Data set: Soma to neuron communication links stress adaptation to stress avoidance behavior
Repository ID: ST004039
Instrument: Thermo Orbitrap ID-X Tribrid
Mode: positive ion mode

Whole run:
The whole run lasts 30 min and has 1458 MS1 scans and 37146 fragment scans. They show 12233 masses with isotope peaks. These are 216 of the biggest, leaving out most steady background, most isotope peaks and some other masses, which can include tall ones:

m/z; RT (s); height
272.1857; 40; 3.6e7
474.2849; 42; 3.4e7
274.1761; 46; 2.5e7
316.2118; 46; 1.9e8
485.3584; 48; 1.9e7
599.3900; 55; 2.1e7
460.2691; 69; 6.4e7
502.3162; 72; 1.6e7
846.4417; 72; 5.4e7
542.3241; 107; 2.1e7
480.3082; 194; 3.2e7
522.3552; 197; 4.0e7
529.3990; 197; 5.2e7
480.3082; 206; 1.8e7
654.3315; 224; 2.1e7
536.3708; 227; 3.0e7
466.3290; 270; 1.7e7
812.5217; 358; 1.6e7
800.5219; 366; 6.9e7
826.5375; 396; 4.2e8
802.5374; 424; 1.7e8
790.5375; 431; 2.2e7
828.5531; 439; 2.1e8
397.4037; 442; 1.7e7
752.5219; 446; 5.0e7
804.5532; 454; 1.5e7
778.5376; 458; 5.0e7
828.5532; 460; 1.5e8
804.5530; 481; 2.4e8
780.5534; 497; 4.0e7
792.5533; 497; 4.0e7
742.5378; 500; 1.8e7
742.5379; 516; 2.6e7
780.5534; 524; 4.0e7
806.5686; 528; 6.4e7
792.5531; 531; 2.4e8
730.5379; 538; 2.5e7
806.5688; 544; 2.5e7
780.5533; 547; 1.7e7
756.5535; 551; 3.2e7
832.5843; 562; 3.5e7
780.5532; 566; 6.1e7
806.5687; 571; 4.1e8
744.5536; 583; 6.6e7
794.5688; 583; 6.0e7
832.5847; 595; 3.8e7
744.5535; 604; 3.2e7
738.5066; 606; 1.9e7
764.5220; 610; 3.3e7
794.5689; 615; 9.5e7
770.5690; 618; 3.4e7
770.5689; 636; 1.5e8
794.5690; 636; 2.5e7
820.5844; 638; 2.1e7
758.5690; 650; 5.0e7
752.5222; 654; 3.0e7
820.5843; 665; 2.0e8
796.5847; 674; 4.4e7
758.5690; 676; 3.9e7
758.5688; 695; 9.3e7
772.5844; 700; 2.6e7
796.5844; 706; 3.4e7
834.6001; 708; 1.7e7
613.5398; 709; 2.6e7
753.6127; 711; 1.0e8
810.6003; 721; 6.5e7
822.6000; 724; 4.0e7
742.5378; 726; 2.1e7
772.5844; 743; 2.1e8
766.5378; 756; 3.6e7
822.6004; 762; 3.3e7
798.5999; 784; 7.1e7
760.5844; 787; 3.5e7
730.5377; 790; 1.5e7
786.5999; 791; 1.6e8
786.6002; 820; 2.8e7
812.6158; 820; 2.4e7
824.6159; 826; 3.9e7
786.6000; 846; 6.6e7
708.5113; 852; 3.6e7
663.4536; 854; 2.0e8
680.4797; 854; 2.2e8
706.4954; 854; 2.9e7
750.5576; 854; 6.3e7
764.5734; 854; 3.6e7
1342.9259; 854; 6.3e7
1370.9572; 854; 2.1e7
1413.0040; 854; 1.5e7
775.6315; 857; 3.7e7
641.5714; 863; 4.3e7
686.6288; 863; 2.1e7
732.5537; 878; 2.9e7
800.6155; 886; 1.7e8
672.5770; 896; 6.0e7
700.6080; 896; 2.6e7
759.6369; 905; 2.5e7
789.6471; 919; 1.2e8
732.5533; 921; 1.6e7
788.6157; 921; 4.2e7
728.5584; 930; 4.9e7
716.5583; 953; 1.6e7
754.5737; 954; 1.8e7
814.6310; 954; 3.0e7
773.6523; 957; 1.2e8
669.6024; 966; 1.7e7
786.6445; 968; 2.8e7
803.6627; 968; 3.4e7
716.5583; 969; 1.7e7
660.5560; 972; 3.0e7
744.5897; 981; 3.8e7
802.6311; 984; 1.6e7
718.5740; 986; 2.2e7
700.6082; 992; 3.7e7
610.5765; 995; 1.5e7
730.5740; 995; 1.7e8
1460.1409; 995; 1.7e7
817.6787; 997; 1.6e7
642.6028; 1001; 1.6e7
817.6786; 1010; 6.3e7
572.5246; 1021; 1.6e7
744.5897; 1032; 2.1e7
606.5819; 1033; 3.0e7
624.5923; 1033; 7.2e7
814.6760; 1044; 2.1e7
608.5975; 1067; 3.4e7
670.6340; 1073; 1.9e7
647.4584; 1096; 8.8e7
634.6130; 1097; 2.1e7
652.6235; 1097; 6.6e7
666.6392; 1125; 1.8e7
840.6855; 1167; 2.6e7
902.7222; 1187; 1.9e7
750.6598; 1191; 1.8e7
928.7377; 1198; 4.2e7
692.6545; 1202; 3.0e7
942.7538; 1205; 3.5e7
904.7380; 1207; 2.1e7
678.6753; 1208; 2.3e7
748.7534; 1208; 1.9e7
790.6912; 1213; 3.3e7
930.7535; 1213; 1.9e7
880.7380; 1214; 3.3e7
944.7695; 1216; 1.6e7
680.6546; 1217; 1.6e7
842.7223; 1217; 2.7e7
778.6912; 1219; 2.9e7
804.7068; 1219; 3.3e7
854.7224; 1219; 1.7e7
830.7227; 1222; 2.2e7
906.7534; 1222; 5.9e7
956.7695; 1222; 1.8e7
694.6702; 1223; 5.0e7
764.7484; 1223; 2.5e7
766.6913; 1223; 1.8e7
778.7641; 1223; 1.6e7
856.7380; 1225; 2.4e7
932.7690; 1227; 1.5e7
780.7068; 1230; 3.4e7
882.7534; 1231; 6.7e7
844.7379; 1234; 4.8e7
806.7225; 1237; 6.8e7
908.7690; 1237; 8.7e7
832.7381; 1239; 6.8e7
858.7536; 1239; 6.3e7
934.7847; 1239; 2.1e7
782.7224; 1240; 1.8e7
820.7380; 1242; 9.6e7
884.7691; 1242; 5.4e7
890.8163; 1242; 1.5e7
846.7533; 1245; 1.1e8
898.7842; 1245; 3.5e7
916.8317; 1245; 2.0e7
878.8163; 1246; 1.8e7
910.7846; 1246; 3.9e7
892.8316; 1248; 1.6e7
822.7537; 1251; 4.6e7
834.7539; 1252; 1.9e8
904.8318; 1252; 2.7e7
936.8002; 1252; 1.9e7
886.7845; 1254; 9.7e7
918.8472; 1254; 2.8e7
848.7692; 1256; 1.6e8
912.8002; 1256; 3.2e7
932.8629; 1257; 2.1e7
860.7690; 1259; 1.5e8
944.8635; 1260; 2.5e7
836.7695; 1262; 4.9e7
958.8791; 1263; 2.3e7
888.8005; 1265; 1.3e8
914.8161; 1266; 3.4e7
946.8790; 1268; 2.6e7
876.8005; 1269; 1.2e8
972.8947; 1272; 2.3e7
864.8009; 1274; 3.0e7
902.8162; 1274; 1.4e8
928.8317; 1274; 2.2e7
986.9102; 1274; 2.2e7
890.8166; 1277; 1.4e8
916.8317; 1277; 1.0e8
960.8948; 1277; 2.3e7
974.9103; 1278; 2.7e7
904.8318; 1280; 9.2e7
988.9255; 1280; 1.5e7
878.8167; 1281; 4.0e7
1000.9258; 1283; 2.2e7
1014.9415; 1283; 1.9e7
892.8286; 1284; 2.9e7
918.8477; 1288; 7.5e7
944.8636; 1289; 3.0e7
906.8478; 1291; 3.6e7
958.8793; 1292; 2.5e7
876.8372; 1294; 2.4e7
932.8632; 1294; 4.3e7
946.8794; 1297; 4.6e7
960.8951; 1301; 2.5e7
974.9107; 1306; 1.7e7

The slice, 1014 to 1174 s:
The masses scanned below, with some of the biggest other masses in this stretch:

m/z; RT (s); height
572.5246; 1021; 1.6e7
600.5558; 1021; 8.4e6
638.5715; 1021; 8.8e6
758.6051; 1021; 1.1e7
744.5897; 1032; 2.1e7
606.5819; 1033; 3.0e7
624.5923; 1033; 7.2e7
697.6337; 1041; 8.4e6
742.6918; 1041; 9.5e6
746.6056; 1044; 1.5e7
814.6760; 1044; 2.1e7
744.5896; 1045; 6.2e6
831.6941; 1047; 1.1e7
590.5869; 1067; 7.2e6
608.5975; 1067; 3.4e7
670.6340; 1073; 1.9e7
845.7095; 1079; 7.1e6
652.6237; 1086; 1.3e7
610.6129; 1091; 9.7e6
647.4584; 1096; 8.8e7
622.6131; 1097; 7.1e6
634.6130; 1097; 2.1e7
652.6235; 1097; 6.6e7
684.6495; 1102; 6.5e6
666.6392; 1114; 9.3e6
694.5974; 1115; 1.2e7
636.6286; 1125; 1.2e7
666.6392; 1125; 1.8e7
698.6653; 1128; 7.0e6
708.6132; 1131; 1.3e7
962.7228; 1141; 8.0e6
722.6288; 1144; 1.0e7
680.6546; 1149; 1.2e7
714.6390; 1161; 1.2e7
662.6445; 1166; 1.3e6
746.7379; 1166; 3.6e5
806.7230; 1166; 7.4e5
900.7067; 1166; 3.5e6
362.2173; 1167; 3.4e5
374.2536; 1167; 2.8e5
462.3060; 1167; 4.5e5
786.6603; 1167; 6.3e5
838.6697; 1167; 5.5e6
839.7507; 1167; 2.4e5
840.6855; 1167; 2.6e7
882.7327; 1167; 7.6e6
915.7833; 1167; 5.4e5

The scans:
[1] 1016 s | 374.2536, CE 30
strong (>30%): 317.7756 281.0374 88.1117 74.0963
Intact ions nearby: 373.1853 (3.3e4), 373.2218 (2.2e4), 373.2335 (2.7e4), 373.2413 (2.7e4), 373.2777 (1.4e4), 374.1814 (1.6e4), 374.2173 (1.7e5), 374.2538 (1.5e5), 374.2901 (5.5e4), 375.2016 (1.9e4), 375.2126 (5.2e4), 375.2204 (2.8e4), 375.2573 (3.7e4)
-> Best ion formula, uncertain: C19H36NO6+. A better scan would help confirm this. The spectrum may be mixed.
Peaks: 88.1117 C5H14N+ | 74.0963 C4H12N+

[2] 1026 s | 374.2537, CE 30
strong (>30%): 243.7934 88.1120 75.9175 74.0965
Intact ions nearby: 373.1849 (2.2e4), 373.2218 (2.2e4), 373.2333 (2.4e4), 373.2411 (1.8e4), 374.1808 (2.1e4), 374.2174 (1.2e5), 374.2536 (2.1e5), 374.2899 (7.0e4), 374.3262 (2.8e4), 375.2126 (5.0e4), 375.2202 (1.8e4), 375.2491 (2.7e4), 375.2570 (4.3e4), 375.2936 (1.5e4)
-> Best ion formula, uncertain: C19H36NO6+. A better scan would help confirm this. The spectrum may be mixed.
Peaks: 88.1120 C5H14N+ | 74.0965 C4H12N+

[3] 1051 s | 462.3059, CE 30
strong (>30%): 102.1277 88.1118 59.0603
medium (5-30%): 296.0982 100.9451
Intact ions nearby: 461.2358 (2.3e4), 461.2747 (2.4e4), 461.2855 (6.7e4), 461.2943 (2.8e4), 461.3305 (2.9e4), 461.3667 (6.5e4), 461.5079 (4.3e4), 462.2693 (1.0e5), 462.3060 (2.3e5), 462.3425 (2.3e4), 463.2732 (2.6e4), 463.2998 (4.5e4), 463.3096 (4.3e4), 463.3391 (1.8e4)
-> Fragments with one fitting formula: 102.1277 C6H16N+, 88.1118 C5H14N+, 59.0603 C2H7N2+. No formula scored well. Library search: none.

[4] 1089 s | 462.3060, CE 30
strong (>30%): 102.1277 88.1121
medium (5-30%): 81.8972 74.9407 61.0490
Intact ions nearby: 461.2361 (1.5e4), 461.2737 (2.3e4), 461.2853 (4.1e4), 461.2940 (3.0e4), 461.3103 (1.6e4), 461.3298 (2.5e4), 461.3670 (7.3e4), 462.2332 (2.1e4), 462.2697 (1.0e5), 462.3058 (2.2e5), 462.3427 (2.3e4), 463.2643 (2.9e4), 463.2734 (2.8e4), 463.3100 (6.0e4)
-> Fragments with one fitting formula: 102.1277 C6H16N+, 88.1121 C5H14N+. Formula candidates: C23H44NO8+, score 0.62. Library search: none.

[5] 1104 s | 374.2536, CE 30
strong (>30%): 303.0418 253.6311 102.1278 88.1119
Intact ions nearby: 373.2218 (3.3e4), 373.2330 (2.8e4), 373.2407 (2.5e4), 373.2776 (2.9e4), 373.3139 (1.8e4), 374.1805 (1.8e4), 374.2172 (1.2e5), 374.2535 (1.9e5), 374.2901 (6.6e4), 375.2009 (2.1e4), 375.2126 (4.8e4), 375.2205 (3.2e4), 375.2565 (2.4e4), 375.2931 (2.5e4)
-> Best ion formula, uncertain: C19H36NO6+. A better scan would help confirm this. The spectrum may be mixed.
Peaks: 102.1278 C6H16N+ | 88.1119 C5H14N+

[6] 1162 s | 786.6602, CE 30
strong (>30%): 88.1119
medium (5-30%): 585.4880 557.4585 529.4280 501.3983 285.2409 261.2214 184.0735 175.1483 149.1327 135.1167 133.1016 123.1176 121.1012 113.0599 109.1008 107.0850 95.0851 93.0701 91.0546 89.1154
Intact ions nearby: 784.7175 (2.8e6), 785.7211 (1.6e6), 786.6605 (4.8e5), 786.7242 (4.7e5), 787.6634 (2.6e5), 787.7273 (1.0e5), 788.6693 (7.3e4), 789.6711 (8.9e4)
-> Composition C49H88NO6+; not identified further. Likely class: Glycerolipids.
Peaks: 585.4880 C38H65O4+ | 285.2409 C17H33O3+ | 261.2214 C18H29O+ | 175.1483 C13H19+ | 149.1327 C11H17+ | 135.1167 C10H15+ | 133.1016 C10H13+ | 123.1176 C9H15+ | 121.1012 C9H13+ | 113.0599 C6H9O2+ | 109.1008 C8H13+ | 107.0850 C8H11+ | 95.0851 C7H11+ | 93.0701 C7H9+ | 91.0546 C7H7+

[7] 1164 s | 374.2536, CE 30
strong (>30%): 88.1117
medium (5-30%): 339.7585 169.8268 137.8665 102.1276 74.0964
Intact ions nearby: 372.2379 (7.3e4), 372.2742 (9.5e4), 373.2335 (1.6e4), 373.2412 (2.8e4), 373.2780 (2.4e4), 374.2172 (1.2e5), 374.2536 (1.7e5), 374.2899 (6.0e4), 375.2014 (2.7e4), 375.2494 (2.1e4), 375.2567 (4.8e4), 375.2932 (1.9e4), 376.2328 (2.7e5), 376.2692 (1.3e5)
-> Best ion formula, uncertain: C19H36NO6+. The spectrum may be mixed.
Peaks: 102.1276 C6H16N+ | 88.1117 C5H14N+ | 74.0964 C4H12N+

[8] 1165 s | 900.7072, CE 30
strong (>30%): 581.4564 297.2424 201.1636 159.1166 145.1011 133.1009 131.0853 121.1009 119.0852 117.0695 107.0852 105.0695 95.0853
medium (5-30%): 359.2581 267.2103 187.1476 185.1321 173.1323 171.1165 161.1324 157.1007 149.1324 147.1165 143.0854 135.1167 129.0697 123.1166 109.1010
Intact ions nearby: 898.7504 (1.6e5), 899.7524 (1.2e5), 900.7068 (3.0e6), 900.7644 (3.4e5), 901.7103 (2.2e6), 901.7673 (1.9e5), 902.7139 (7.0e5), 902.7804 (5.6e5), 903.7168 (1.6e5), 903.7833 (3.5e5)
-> Lipid: TG 55:11 (C58H90O6, [M+NH4]+).
Peaks: 581.4564 C38H61O4+ | 359.2581 C23H35O3+ | 297.2424 C18H33O3+ | 267.2103 C20H27+ | 201.1636 C15H21+ | 187.1476 C14H19+ | 185.1321 C14H17+ | 173.1323 C13H17+ | 171.1165 C13H15+ | 161.1324 C12H17+ | 159.1166 C12H15+ | 157.1007 C12H13+ | 149.1324 C11H17+ | 147.1165 C11H15+ | 145.1011 C11H13+ | 143.0854 C11H11+ | 135.1167 C10H15+ | 133.1009 C10H13+ | 131.0853 C10H11+ | 129.0697 C10H9+ | 123.1166 C9H15+ | 121.1009 C9H13+ | 119.0852 C9H11+ | 117.0695 C9H9+ | 109.1010 C8H13+ | 107.0852 C8H11+ | 105.0695 C8H9+ | 95.0853 C7H11+

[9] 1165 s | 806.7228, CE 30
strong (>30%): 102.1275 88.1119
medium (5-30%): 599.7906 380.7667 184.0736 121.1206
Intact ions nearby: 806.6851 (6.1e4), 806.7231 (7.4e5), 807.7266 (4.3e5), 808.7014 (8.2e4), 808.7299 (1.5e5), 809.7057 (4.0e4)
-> Best ion formula, uncertain: C50H96NO6+.

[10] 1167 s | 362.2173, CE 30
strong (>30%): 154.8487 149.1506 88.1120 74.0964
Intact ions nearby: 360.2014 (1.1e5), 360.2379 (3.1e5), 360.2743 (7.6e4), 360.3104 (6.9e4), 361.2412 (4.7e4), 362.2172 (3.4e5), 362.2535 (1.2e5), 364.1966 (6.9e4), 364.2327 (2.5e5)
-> Best ion formula, uncertain: C17H32NO7+. A better scan would help confirm this.
Peaks: 88.1120 C5H14N+ | 74.0964 C4H12N+
Ranked candidates for C17H28O7 [M+NH4]+: [6-oxo-6-(2-prop-2-enoyloxyethoxy)hexyl] 6-hydroxyhexanoate, C=CC(=O)OCCOC(=O)CCCCCOC(=O)CCCCCO (19%) | something else (81%)

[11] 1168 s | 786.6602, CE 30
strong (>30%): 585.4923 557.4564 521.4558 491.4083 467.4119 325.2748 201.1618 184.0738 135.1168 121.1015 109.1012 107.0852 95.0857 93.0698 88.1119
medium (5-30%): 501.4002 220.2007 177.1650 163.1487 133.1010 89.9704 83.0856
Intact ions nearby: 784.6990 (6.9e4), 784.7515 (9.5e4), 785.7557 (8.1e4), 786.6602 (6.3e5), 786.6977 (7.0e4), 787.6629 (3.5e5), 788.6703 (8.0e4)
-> Fragments with one fitting formula: 135.1168 C10H15+, 133.1010 C10H13+, 109.1012 C8H13+, 107.0852 C8H11+, 95.0857 C7H11+, 93.0698 C7H9+, 88.1119 C5H14N+, 83.0856 C6H11+. No formula scored well. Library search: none.

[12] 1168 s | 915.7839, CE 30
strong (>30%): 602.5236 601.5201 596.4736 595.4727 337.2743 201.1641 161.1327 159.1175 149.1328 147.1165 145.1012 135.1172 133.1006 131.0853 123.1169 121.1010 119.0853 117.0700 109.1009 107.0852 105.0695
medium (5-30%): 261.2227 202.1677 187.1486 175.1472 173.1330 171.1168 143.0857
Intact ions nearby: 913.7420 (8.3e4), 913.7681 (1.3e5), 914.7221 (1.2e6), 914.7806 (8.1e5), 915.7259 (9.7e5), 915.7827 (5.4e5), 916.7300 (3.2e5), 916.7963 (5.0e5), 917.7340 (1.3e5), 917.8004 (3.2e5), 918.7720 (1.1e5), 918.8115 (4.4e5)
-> Best ion formula, uncertain: C57H104NO7+. What was isolated is the M+1 isotope of that ion. The spectrum may be mixed.

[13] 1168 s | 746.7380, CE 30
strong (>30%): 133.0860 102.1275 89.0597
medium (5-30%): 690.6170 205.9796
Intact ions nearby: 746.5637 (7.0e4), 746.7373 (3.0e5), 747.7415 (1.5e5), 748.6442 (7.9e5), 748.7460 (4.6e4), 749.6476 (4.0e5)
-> Best ion formula, uncertain: C49H96NO3+.
Peaks: 102.1275 C6H16N+

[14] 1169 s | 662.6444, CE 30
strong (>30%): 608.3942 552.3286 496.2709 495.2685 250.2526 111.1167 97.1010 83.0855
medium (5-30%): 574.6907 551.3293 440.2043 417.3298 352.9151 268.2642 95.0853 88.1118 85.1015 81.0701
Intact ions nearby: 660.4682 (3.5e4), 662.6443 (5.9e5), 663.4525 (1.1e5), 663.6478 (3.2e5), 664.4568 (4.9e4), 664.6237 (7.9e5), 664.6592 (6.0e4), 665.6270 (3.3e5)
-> Best ion formula, uncertain: C43H84NO3+.

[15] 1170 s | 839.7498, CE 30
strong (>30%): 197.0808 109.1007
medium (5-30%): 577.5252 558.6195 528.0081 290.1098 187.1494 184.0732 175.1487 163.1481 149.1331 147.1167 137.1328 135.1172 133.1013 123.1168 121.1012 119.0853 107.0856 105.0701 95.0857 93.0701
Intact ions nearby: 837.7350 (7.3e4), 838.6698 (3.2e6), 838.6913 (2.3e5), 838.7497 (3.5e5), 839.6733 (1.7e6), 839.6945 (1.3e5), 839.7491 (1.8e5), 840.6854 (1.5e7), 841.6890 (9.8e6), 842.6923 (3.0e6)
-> Fragments with one fitting formula: 163.1481 C12H19+, 147.1167 C11H15+, 133.1013 C10H13+, 123.1168 C9H15+, 121.1012 C9H13+, 119.0853 C9H11+, 109.1007 C8H13+, 107.0856 C8H11+, 105.0701 C8H9+, 95.0857 C7H11+, 93.0701 C7H9+. No formula scored well. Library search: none. The spectrum may be mixed.

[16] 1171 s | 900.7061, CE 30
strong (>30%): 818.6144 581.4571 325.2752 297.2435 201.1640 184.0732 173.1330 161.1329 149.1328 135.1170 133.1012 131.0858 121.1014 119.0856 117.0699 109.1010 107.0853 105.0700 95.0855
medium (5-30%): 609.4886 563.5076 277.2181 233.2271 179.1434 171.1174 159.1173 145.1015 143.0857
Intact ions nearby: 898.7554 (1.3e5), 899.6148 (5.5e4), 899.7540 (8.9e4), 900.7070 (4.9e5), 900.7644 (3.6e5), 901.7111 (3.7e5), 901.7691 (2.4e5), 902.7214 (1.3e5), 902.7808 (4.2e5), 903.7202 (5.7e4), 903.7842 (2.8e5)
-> Fragments with one fitting formula: 143.0857 C11H11+, 135.1170 C10H15+, 133.1012 C10H13+, 119.0856 C9H11+, 117.0699 C9H9+, 109.1010 C8H13+, 107.0853 C8H11+, 105.0700 C8H9+, 95.0855 C7H11+. No formula scored well. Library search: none.

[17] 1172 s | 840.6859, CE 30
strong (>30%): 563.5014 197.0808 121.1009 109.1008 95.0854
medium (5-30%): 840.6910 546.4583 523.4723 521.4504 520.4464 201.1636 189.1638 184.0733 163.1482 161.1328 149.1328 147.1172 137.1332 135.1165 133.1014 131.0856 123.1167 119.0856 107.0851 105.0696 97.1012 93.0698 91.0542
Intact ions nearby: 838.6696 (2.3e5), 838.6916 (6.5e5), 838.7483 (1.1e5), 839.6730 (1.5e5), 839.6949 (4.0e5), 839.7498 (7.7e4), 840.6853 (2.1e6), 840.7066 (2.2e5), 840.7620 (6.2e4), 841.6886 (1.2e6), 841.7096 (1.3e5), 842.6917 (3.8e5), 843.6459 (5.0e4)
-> Fragments with one fitting formula: 163.1482 C12H19+, 135.1165 C10H15+, 131.0856 C10H11+, 123.1167 C9H15+, 121.1009 C9H13+, 119.0856 C9H11+, 109.1008 C8H13+, 107.0851 C8H11+, 105.0696 C8H9+, 97.1012 C7H13+, 95.0854 C7H11+, 93.0698 C7H9+, 91.0542 C7H7+. No formula scored well. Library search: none.

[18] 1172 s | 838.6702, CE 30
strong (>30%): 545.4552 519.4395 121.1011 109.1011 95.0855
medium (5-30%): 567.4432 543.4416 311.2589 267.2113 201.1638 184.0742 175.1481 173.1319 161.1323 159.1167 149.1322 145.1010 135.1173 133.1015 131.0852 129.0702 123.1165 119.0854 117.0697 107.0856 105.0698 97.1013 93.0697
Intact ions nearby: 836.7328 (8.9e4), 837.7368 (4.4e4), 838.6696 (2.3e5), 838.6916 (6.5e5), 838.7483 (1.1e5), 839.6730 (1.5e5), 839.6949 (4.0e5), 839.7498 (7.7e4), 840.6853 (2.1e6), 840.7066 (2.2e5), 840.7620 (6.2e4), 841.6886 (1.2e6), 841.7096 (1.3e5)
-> Fragments with one fitting formula: 173.1319 C13H17+, 161.1323 C12H17+, 159.1167 C12H15+, 149.1322 C11H17+, 145.1010 C11H13+, 131.0852 C10H11+, 123.1165 C9H15+, 121.1011 C9H13+, 119.0854 C9H11+, 117.0697 C9H9+, 109.1011 C8H13+, 107.0856 C8H11+, 105.0698 C8H9+, 97.1013 C7H13+, 95.0855 C7H11+, 93.0697 C7H9+. No formula scored well. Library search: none. The spectrum may be mixed.

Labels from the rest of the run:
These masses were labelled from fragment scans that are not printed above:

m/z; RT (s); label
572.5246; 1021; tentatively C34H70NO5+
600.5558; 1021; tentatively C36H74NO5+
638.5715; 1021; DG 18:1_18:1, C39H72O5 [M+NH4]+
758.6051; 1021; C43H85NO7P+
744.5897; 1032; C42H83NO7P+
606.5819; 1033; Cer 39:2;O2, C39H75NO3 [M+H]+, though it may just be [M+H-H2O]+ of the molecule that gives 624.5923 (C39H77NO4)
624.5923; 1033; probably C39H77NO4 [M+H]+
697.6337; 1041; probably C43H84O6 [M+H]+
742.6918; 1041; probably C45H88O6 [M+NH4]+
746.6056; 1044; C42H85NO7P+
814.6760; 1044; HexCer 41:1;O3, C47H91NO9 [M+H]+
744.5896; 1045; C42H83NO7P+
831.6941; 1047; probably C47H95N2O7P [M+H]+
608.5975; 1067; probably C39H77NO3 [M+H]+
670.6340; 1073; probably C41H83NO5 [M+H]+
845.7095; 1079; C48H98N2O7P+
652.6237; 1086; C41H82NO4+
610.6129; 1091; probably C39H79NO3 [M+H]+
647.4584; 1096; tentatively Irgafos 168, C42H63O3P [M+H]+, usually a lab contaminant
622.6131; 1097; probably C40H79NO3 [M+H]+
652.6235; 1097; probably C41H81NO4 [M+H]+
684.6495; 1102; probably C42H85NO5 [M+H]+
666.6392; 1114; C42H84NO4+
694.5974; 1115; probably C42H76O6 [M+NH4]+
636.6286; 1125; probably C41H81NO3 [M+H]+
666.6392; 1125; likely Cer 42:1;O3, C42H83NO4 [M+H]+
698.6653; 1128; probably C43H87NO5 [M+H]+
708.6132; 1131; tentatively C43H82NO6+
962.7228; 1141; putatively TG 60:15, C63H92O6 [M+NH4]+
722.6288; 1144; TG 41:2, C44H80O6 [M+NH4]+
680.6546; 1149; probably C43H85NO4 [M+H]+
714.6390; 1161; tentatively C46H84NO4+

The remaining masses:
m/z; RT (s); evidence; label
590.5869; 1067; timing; probably [M+H-H2O]+ of the molecule that gives 608.5975 (C39H77NO3)
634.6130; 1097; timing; probably [M+H-H2O]+ of the molecule that gives 652.6235 (C41H81NO4)
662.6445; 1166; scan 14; tentatively C43H84NO3+
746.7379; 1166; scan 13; tentatively C49H96NO3+
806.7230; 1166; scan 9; tentatively C50H96NO6+
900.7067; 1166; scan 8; TG 55:11, C58H90O6 [M+NH4]+
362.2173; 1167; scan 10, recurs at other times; tentatively C17H32NO7+ (perhaps background, or a peak's tail)
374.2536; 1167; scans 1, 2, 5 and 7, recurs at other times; tentatively C19H36NO6+ (the spectrum may be mixed) (perhaps background, or a peak's tail)
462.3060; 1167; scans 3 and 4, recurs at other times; unknown (perhaps background, or a peak's tail)
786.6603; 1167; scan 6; C49H88NO6+
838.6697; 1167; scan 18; unknown
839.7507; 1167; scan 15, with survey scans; probably an isotope peak of 838.7493
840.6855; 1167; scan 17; unknown
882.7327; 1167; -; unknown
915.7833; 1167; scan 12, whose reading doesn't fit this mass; unknown

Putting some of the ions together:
- At 1067 s, 2 masses probably come from one molecule, C39H77NO3: 608.5975 [M+H]+ and 590.5869 [M+H-H2O]+.
- At 1097 s, 2 masses probably come from one molecule, C41H81NO4: 652.6235 [M+H]+ and 634.6130 [M+H-H2O]+.